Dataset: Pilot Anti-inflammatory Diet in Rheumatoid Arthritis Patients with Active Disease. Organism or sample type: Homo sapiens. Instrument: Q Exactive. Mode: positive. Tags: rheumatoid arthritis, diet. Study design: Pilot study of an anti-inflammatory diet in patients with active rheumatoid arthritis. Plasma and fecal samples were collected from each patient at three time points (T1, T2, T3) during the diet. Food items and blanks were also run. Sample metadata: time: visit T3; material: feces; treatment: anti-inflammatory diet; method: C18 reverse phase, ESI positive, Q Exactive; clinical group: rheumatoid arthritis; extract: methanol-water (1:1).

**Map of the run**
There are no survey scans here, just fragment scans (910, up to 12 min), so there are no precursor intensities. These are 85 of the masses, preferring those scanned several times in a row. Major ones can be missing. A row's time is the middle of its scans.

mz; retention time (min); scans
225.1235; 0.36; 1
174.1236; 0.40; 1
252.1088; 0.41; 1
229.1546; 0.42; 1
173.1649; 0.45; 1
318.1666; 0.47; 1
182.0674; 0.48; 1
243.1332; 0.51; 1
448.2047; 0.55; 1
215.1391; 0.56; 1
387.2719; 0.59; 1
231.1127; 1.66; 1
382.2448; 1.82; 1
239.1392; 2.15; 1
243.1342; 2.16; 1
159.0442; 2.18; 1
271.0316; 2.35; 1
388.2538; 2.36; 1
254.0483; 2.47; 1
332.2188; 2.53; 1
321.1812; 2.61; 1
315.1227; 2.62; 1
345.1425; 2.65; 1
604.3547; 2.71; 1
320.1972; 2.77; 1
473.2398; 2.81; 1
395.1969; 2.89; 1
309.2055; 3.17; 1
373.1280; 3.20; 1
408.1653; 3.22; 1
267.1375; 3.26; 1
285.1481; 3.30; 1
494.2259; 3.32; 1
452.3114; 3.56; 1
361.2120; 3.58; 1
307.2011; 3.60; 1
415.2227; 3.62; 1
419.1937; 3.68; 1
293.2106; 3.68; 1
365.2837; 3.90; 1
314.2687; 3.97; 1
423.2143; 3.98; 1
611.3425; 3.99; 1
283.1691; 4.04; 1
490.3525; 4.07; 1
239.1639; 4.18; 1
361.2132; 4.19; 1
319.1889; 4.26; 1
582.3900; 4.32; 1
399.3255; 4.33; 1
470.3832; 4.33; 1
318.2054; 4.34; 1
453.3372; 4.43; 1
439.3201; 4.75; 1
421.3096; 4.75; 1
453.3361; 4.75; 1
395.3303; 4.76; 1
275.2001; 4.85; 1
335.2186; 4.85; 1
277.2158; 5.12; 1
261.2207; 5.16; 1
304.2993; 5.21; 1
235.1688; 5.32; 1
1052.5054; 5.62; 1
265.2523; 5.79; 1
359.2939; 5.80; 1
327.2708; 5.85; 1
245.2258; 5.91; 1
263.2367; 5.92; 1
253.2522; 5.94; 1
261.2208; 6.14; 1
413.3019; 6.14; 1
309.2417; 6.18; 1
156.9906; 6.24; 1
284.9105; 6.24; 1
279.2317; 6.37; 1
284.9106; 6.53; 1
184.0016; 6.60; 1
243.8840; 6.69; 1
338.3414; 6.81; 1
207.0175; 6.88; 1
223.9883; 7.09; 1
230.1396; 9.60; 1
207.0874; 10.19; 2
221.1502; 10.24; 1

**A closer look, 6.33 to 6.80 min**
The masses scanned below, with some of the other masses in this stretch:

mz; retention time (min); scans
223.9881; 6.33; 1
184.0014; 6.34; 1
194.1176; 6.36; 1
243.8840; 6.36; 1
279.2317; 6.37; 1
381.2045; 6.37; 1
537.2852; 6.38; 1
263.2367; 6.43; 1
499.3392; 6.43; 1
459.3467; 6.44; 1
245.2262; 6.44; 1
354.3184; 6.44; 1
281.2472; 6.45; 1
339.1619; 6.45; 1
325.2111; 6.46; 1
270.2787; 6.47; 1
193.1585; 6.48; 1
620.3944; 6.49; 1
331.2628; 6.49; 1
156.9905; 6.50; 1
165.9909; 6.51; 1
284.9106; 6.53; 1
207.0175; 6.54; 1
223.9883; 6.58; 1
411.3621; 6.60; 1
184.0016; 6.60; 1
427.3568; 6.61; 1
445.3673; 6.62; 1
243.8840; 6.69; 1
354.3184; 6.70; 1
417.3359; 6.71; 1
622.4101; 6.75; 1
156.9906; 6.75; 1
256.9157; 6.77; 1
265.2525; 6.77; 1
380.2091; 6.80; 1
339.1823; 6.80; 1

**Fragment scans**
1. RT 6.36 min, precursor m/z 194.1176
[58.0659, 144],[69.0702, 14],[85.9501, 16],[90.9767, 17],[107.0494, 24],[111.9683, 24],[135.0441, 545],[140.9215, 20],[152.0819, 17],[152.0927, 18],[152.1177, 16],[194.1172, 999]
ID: Tentatively (4-carboxyphenyl)methyl-trimethylazanium, C[N+](C)(C)Cc1ccc(C(=O)O)cc1 (C11H16NO2, [M]+).
Candidates for C11H16NO2 [M]+, with the chance of each: (4-carboxyphenyl)methyl-trimethylazanium, C[N+](C)(C)Cc1ccc(C(=O)O)cc1, p=57%; (3-carboxyphenyl)methyl-trimethylazanium, C[N+](C)(C)Cc1cccc(C(=O)O)c1, p=6%; not listed, p=37%
Peak assignments: 194.1172 C11H16NO2+ (precursor); 135.0441 C8H7O2+ (C3H9N lost); 107.0494 C7H7O+ (C4H9NO lost); 58.0659 C3H8N+

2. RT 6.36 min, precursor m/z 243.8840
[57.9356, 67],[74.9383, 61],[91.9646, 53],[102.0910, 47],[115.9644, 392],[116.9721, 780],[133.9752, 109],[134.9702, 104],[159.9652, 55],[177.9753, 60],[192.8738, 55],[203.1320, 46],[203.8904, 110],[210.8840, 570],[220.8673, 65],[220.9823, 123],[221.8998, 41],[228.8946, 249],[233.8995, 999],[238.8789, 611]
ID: Likely inorganic or metal-containing ion.

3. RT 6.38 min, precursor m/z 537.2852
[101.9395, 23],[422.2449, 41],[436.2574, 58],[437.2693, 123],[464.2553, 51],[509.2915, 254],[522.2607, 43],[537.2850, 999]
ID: Ion C33H37N4O3+, likely [M+H]+ of C33H36N4O3; structure open. Likely class: Tetrapyrroles and derivatives.
Candidates for C33H36N4O3 [M+H]+, with the chance of each: C=Cc1c(C)c2[nH]c1=CC1=NC(=Cc3[nH]c4c(c3C)C(=O)OC(=O)C4C3N=C(C=2)C(C)C3CCC)C(CC)=C1C, p=14%; C=Cc1c(C)c2cc3nc(c(C)c4nc(cc5[nH]c(cc1[nH]2)c(C)c5CC)C(C)=C4)C(CCC(=O)OC=O)C3C, p=10%; C=Cc1c2[nH]c(c1C)C=C1NC(=C3CC(=O)OC(=O)c4c3[nH]c(c4C)C=c3[nH]c(c(C)c3CC)=C2)C(CC)C1C, p=4%; not listed, p=72%
Peak assignments: 537.2850 C33H37N4O3+ (precursor); 509.2915 C32H37N4O2+ (CO lost); 437.2693 C29H33N4+; 422.2449 C25H32N3O3+

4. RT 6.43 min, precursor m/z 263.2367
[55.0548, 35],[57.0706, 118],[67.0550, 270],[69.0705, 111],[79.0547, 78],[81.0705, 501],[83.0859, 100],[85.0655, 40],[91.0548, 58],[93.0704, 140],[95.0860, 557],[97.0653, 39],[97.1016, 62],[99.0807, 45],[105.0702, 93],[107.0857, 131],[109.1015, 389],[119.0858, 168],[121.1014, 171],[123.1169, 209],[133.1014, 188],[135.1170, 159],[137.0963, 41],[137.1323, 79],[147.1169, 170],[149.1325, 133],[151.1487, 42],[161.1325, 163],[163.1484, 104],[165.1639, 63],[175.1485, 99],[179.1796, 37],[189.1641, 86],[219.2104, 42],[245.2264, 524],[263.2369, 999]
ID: Composition C18H31O+; not identified further. Likely class: Fatty Acyls.
Peak assignments: 263.2369 C18H31O+ (precursor); 245.2264 C18H29+ (H2O lost); 219.2104 C16H27+ (C2H4O lost); 189.1641 C14H21+ (C4H10O lost); 179.1796 C13H23+ (C5H8O lost); 175.1485 C13H19+ (C5H12O lost); 165.1639 C12H21+ (C6H10O lost); 163.1484 C12H19+; 161.1325 C12H17+; 151.1487 C11H19+; 149.1325 C11H17+; 147.1169 C11H15+; 137.1323 C10H17+; 137.0963 C9H13O+; 135.1170 C10H15+; 133.1014 C10H13+; 123.1169 C9H15+; 121.1014 C9H13+; 119.0858 C9H11+; 109.1015 C8H13+; 107.0857 C8H11+; 105.0702 C8H9+; 99.0807 C6H11O+; 97.1016 C7H13+; 97.0653 C6H9O+; 95.0860 C7H11+; 93.0704 C7H9+; 91.0548 C7H7+; 85.0655 C5H9O+; 83.0859 C6H11+; 81.0705 C6H9+; 79.0547 C6H7+; 69.0705 C5H9+; 67.0550 C5H7+; 57.0706 C4H9+; 55.0548 C4H7+

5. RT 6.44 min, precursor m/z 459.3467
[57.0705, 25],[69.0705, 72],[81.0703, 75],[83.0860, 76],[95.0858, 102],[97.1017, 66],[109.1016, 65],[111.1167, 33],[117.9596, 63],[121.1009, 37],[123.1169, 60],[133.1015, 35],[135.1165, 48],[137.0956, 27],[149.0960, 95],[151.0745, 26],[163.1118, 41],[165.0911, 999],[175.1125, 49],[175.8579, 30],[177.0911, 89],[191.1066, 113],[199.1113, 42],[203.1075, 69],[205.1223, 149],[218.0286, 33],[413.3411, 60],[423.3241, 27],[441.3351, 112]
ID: Composition C29H47O4+; not identified further. Likely class: Prenol lipids.
Peak assignments: 413.3411 C28H45O2+ (CH2O2 lost); 205.1223 C13H17O2+; 203.1075 C13H15O2+; 199.1113 C14H15O+; 191.1066 C12H15O2+; 177.0911 C11H13O2+; 175.1125 C12H15O+; 165.0911 C10H13O2+; 163.1118 C11H15O+; 149.0960 C10H13O+; 135.1165 C10H15+; 123.1169 C9H15+; 109.1016 C8H13+; 97.1017 C7H13+; 95.0858 C7H11+; 83.0860 C6H11+; 81.0703 C6H9+; 69.0705 C5H9+

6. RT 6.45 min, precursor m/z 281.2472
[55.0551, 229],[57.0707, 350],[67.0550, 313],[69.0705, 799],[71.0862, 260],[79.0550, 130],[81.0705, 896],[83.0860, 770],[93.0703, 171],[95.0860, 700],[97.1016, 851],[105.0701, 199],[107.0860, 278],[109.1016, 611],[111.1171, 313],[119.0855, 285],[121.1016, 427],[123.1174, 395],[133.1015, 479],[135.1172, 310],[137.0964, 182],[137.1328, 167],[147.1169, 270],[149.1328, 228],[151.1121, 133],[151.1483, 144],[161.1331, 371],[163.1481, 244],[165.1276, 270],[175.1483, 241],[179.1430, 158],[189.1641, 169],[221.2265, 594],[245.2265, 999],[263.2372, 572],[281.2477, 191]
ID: Composition C18H33O2+; not identified further. Likely class: Fatty Acyls.
Peak assignments: 281.2477 C18H33O2+ (precursor); 263.2372 C18H31O+ (H2O lost); 245.2265 C18H29+ (2 H2O lost); 221.2265 C16H29+ (C2H4O2 lost); 179.1430 C12H19O+; 165.1276 C11H17O+; 163.1481 C12H19+; 151.1483 C11H19+; 151.1121 C10H15O+; 149.1328 C11H17+; 147.1169 C11H15+; 137.1328 C10H17+; 137.0964 C9H13O+; 135.1172 C10H15+; 133.1015 C10H13+; 123.1174 C9H15+; 121.1016 C9H13+; 119.0855 C9H11+; 111.1171 C8H15+; 109.1016 C8H13+; 107.0860 C8H11+; 105.0701 C8H9+; 97.1016 C7H13+; 95.0860 C7H11+; 93.0703 C7H9+; 83.0860 C6H11+; 81.0705 C6H9+; 79.0550 C6H7+; 71.0862 C5H11+; 69.0705 C5H9+; 67.0550 C5H7+; 57.0707 C4H9+; 55.0551 C4H7+

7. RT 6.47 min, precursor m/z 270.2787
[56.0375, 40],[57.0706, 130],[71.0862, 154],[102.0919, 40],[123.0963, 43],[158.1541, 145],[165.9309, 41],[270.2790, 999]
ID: Ion C17H36NO+, likely [M+H]+ of C17H35NO; structure open.
Candidates for C17H35NO [M+H]+, with the chance of each: N,N-bis(2-ethylhexyl)formamide, CCCCC(CC)CN(C=O)CC(CC)CCCC, p=28%; N,N-dioctylformamide, CCCCCCCCN(C=O)CCCCCCCC, p=6%; N-octylnonanamide, CCCCCCCCNC(=O)CCCCCCCC, p=4%; not listed, p=62%
Peak assignments: 270.2790 C17H36NO+ (precursor); 158.1541 C9H20NO+; 102.0919 C5H12NO+; 71.0862 C5H11+; 57.0706 C4H9+

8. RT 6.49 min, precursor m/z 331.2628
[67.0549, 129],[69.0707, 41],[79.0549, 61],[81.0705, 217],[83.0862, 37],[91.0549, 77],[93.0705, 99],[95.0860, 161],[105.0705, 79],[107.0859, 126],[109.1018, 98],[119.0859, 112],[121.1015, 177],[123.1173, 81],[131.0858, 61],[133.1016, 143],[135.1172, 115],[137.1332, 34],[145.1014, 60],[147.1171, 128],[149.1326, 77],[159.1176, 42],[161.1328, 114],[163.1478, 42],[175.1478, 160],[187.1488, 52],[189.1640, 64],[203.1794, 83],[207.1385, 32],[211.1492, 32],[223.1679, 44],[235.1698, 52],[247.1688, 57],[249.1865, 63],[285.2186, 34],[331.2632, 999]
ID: Tentatively the lipid FA 22:4;O (C22H36O3, [M+H-H2O]+).
Peak assignments: 331.2632 C22H35O2+ (precursor); 247.1688 C16H23O2+ (C6H12 lost); 235.1698 C15H23O2+ (C7H12 lost); 207.1385 C13H19O2+; 203.1794 C15H23+; 189.1640 C14H21+; 187.1488 C14H19+; 175.1478 C13H19+; 163.1478 C12H19+; 161.1328 C12H17+; 159.1176 C12H15+; 149.1326 C11H17+; 147.1171 C11H15+; 145.1014 C11H13+; 137.1332 C10H17+; 135.1172 C10H15+; 133.1016 C10H13+; 131.0858 C10H11+; 123.1173 C9H15+; 121.1015 C9H13+; 119.0859 C9H11+; 109.1018 C8H13+; 107.0859 C8H11+; 105.0705 C8H9+; 95.0860 C7H11+; 93.0705 C7H9+; 91.0549 C7H7+; 83.0862 C6H11+; 81.0705 C6H9+; 79.0549 C6H7+; 69.0707 C5H9+; 67.0549 C5H7+

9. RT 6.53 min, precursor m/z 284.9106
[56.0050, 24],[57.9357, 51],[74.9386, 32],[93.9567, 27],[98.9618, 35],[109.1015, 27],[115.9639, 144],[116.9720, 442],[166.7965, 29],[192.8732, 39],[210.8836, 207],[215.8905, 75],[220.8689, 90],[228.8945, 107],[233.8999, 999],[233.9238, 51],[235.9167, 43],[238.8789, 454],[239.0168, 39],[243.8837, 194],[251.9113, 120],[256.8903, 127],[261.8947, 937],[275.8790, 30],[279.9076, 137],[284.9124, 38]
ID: Likely inorganic or metal-containing ion.

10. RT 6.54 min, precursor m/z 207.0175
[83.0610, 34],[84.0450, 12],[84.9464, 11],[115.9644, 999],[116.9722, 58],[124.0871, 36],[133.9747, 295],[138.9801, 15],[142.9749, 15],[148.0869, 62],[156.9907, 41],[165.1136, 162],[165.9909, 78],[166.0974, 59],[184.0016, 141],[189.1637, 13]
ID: No confident formula. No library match.

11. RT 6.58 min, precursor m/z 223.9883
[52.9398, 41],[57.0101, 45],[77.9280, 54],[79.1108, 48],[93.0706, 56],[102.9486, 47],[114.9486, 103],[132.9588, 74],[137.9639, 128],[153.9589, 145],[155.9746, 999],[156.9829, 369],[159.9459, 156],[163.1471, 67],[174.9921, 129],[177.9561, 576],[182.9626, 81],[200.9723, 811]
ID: Likely inorganic or metal-containing ion.

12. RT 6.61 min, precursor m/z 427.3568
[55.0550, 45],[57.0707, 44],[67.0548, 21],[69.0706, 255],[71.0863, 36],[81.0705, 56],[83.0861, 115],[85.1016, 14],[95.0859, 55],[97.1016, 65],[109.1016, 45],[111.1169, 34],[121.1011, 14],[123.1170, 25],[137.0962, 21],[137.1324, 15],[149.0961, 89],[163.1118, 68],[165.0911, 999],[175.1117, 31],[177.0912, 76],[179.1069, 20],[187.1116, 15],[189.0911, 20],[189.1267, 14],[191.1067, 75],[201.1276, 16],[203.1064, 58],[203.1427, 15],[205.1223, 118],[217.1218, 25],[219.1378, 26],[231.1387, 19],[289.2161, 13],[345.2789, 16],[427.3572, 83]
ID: Ion C29H47O2+, likely [M+H]+ of C29H46O2; structure open. Likely class: Prenol lipids.
Candidates for C29H46O2 [M+H]+, with the chance of each: CC(C)=CCCC(C)=CCCC(C)CCCC1(C)CCc2c(C)c(O)c(C)c(C)c2O1, p=49%; not listed, p=51%
Peak assignments: 427.3572 C29H47O2+ (precursor); 205.1223 C13H17O2+; 203.1064 C13H15O2+; 191.1067 C12H15O2+; 177.0912 C11H13O2+; 165.0911 C10H13O2+; 163.1118 C11H15O+; 149.0961 C10H13O+; 109.1016 C8H13+; 97.1016 C7H13+; 95.0859 C7H11+; 83.0861 C6H11+; 81.0705 C6H9+; 69.0706 C5H9+; 57.0707 C4H9+; 55.0550 C4H7+

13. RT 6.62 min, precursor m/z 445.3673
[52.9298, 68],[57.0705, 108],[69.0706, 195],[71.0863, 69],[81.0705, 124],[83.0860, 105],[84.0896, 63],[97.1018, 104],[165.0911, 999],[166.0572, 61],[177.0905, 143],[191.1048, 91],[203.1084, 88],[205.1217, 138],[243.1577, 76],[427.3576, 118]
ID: Ion C29H49O3+, likely [M+H]+ of C29H48O3; structure open. Likely class: Prenol lipids.
Candidates for C29H48O3 [M+H]+, with the chance of each: Cc1c(C)c2c(c(C)c1O)CC(=O)C(C)(CCCC(C)CCCC(C)CCCC(C)C)O2, p=13%; Cc1c(C)c2c(c(C)c1O)CCC(C)(CCCC(C)CCCC(C)CCCC1(C)CO1)O2 (in silico), p=3%; not listed, p=84%
Peak assignments: 427.3576 C29H47O2+ (H2O lost); 205.1217 C13H17O2+; 177.0905 C11H13O2+; 165.0911 C10H13O2+; 97.1018 C7H13+; 83.0860 C6H11+; 81.0705 C6H9+; 71.0863 C5H11+; 69.0706 C5H9+; 57.0705 C4H9+

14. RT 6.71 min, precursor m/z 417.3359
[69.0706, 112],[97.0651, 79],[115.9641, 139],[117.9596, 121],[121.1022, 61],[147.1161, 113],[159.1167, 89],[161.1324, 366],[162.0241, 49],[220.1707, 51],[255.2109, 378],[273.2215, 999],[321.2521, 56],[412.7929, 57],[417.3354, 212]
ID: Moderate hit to Tigogenin, C1C(O)CCC2(C)C1CCC1C2CCC2(C)C1CC1OC3(CCC(C)CO3)C(C)C12; C27H44O3 as [M+H]+. The formula is firmer than the structure. Class: Prenol lipids.
Peak assignments: 417.3354 C27H45O3+ (precursor); 273.2215 C19H29O+; 255.2109 C19H27+; 161.1324 C12H17+; 159.1167 C12H15+; 147.1161 C11H15+; 121.1022 C9H13+; 97.0651 C6H9O+; 69.0706 C5H9+

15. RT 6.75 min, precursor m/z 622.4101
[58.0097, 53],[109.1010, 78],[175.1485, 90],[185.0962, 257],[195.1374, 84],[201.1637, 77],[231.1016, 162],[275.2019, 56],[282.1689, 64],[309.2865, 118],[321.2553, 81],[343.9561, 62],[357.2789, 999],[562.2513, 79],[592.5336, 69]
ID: Ion C38H56NO6+, likely [M+NH4]+ of C38H52O6; structure open. Likely class: Steroids and steroid derivatives. This scan alone may not settle the call.
Peak assignments: 357.2789 C24H37O2+; 275.2019 C18H27O2+; 231.1016 C14H15O3+; 201.1637 C15H21+; 195.1374 C12H19O2+; 185.0962 C13H13O+; 175.1485 C13H19+; 109.1010 C8H13+

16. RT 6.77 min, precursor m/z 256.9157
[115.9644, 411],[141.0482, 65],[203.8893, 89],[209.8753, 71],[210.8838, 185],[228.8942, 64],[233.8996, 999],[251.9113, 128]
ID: Likely inorganic or metal-containing ion.

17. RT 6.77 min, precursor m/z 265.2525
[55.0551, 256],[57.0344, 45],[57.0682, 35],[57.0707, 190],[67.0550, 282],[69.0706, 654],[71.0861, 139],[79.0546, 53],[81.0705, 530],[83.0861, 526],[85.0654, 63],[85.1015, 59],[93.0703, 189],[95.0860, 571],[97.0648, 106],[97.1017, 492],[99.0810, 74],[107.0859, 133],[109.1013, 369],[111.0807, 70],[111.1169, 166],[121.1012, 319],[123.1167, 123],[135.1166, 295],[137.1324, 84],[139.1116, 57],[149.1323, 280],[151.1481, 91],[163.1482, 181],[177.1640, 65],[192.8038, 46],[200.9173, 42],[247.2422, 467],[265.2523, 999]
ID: Composition C18H33O+; not identified further. Likely class: Fatty Acyls.
Peak assignments: 265.2523 C18H33O+ (precursor); 247.2422 C18H31+ (H2O lost); 177.1640 C13H21+ (C5H12O lost); 163.1482 C12H19+; 151.1481 C11H19+; 149.1323 C11H17+; 139.1116 C9H15O+; 137.1324 C10H17+; 135.1166 C10H15+; 123.1167 C9H15+; 121.1012 C9H13+; 111.1169 C8H15+; 111.0807 C7H11O+; 109.1013 C8H13+; 107.0859 C8H11+; 99.0810 C6H11O+; 97.1017 C7H13+; 97.0648 C6H9O+; 95.0860 C7H11+; 93.0703 C7H9+; 85.1015 C6H13+; 85.0654 C5H9O+; 83.0861 C6H11+; 81.0705 C6H9+; 79.0546 C6H7+; 71.0861 C5H11+; 69.0706 C5H9+; 67.0550 C5H7+; 57.0707 C4H9+; 57.0344 C3H5O+; 55.0551 C4H7+

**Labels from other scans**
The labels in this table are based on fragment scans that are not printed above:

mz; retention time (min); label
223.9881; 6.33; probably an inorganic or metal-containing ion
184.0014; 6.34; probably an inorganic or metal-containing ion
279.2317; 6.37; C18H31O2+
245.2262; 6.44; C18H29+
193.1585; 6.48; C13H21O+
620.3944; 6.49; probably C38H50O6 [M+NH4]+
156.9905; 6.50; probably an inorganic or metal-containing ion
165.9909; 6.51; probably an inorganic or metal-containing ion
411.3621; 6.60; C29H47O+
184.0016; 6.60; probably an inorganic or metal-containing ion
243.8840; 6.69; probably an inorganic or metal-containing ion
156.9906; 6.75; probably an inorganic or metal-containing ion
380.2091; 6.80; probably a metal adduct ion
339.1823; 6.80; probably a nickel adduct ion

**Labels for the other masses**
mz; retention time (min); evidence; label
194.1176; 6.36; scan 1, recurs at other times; tentatively (4-carboxyphenyl)methyl-trimethylazanium, C11H16NO2 [M]+, usually a lab contaminant (perhaps background, or a peak's tail)
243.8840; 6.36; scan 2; probably an inorganic or metal-containing ion
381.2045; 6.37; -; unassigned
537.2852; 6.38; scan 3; probably C33H36N4O3 [M+H]+
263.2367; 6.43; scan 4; C18H31O+
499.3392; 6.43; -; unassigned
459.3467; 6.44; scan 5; C29H47O4+
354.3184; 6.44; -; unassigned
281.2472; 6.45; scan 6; C18H33O2+
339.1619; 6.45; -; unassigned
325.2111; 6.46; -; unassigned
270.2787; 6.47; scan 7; probably C17H35NO [M+H]+
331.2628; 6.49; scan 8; tentatively FA 22:4;O, C22H36O3 [M+H-H2O]+
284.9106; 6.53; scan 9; probably an inorganic or metal-containing ion
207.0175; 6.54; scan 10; unassigned
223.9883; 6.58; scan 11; probably an inorganic or metal-containing ion
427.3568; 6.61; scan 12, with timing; probably [M+H-H2O]+ of the molecule that gives 445.3673 (C29H48O3)
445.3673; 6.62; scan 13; probably C29H48O3 [M+H]+
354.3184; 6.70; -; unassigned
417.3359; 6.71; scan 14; tentatively Tigogenin or an isomer, C27H44O3 [M+H]+
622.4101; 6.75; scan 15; probably C38H52O6 [M+NH4]+
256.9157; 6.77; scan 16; probably an inorganic or metal-containing ion
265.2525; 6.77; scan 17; C18H33O+

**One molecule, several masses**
- At 6.62 min, 2 masses probably come from one molecule, C29H48O3: 445.3673 [M+H]+ and 427.3568 [M+H-H2O]+.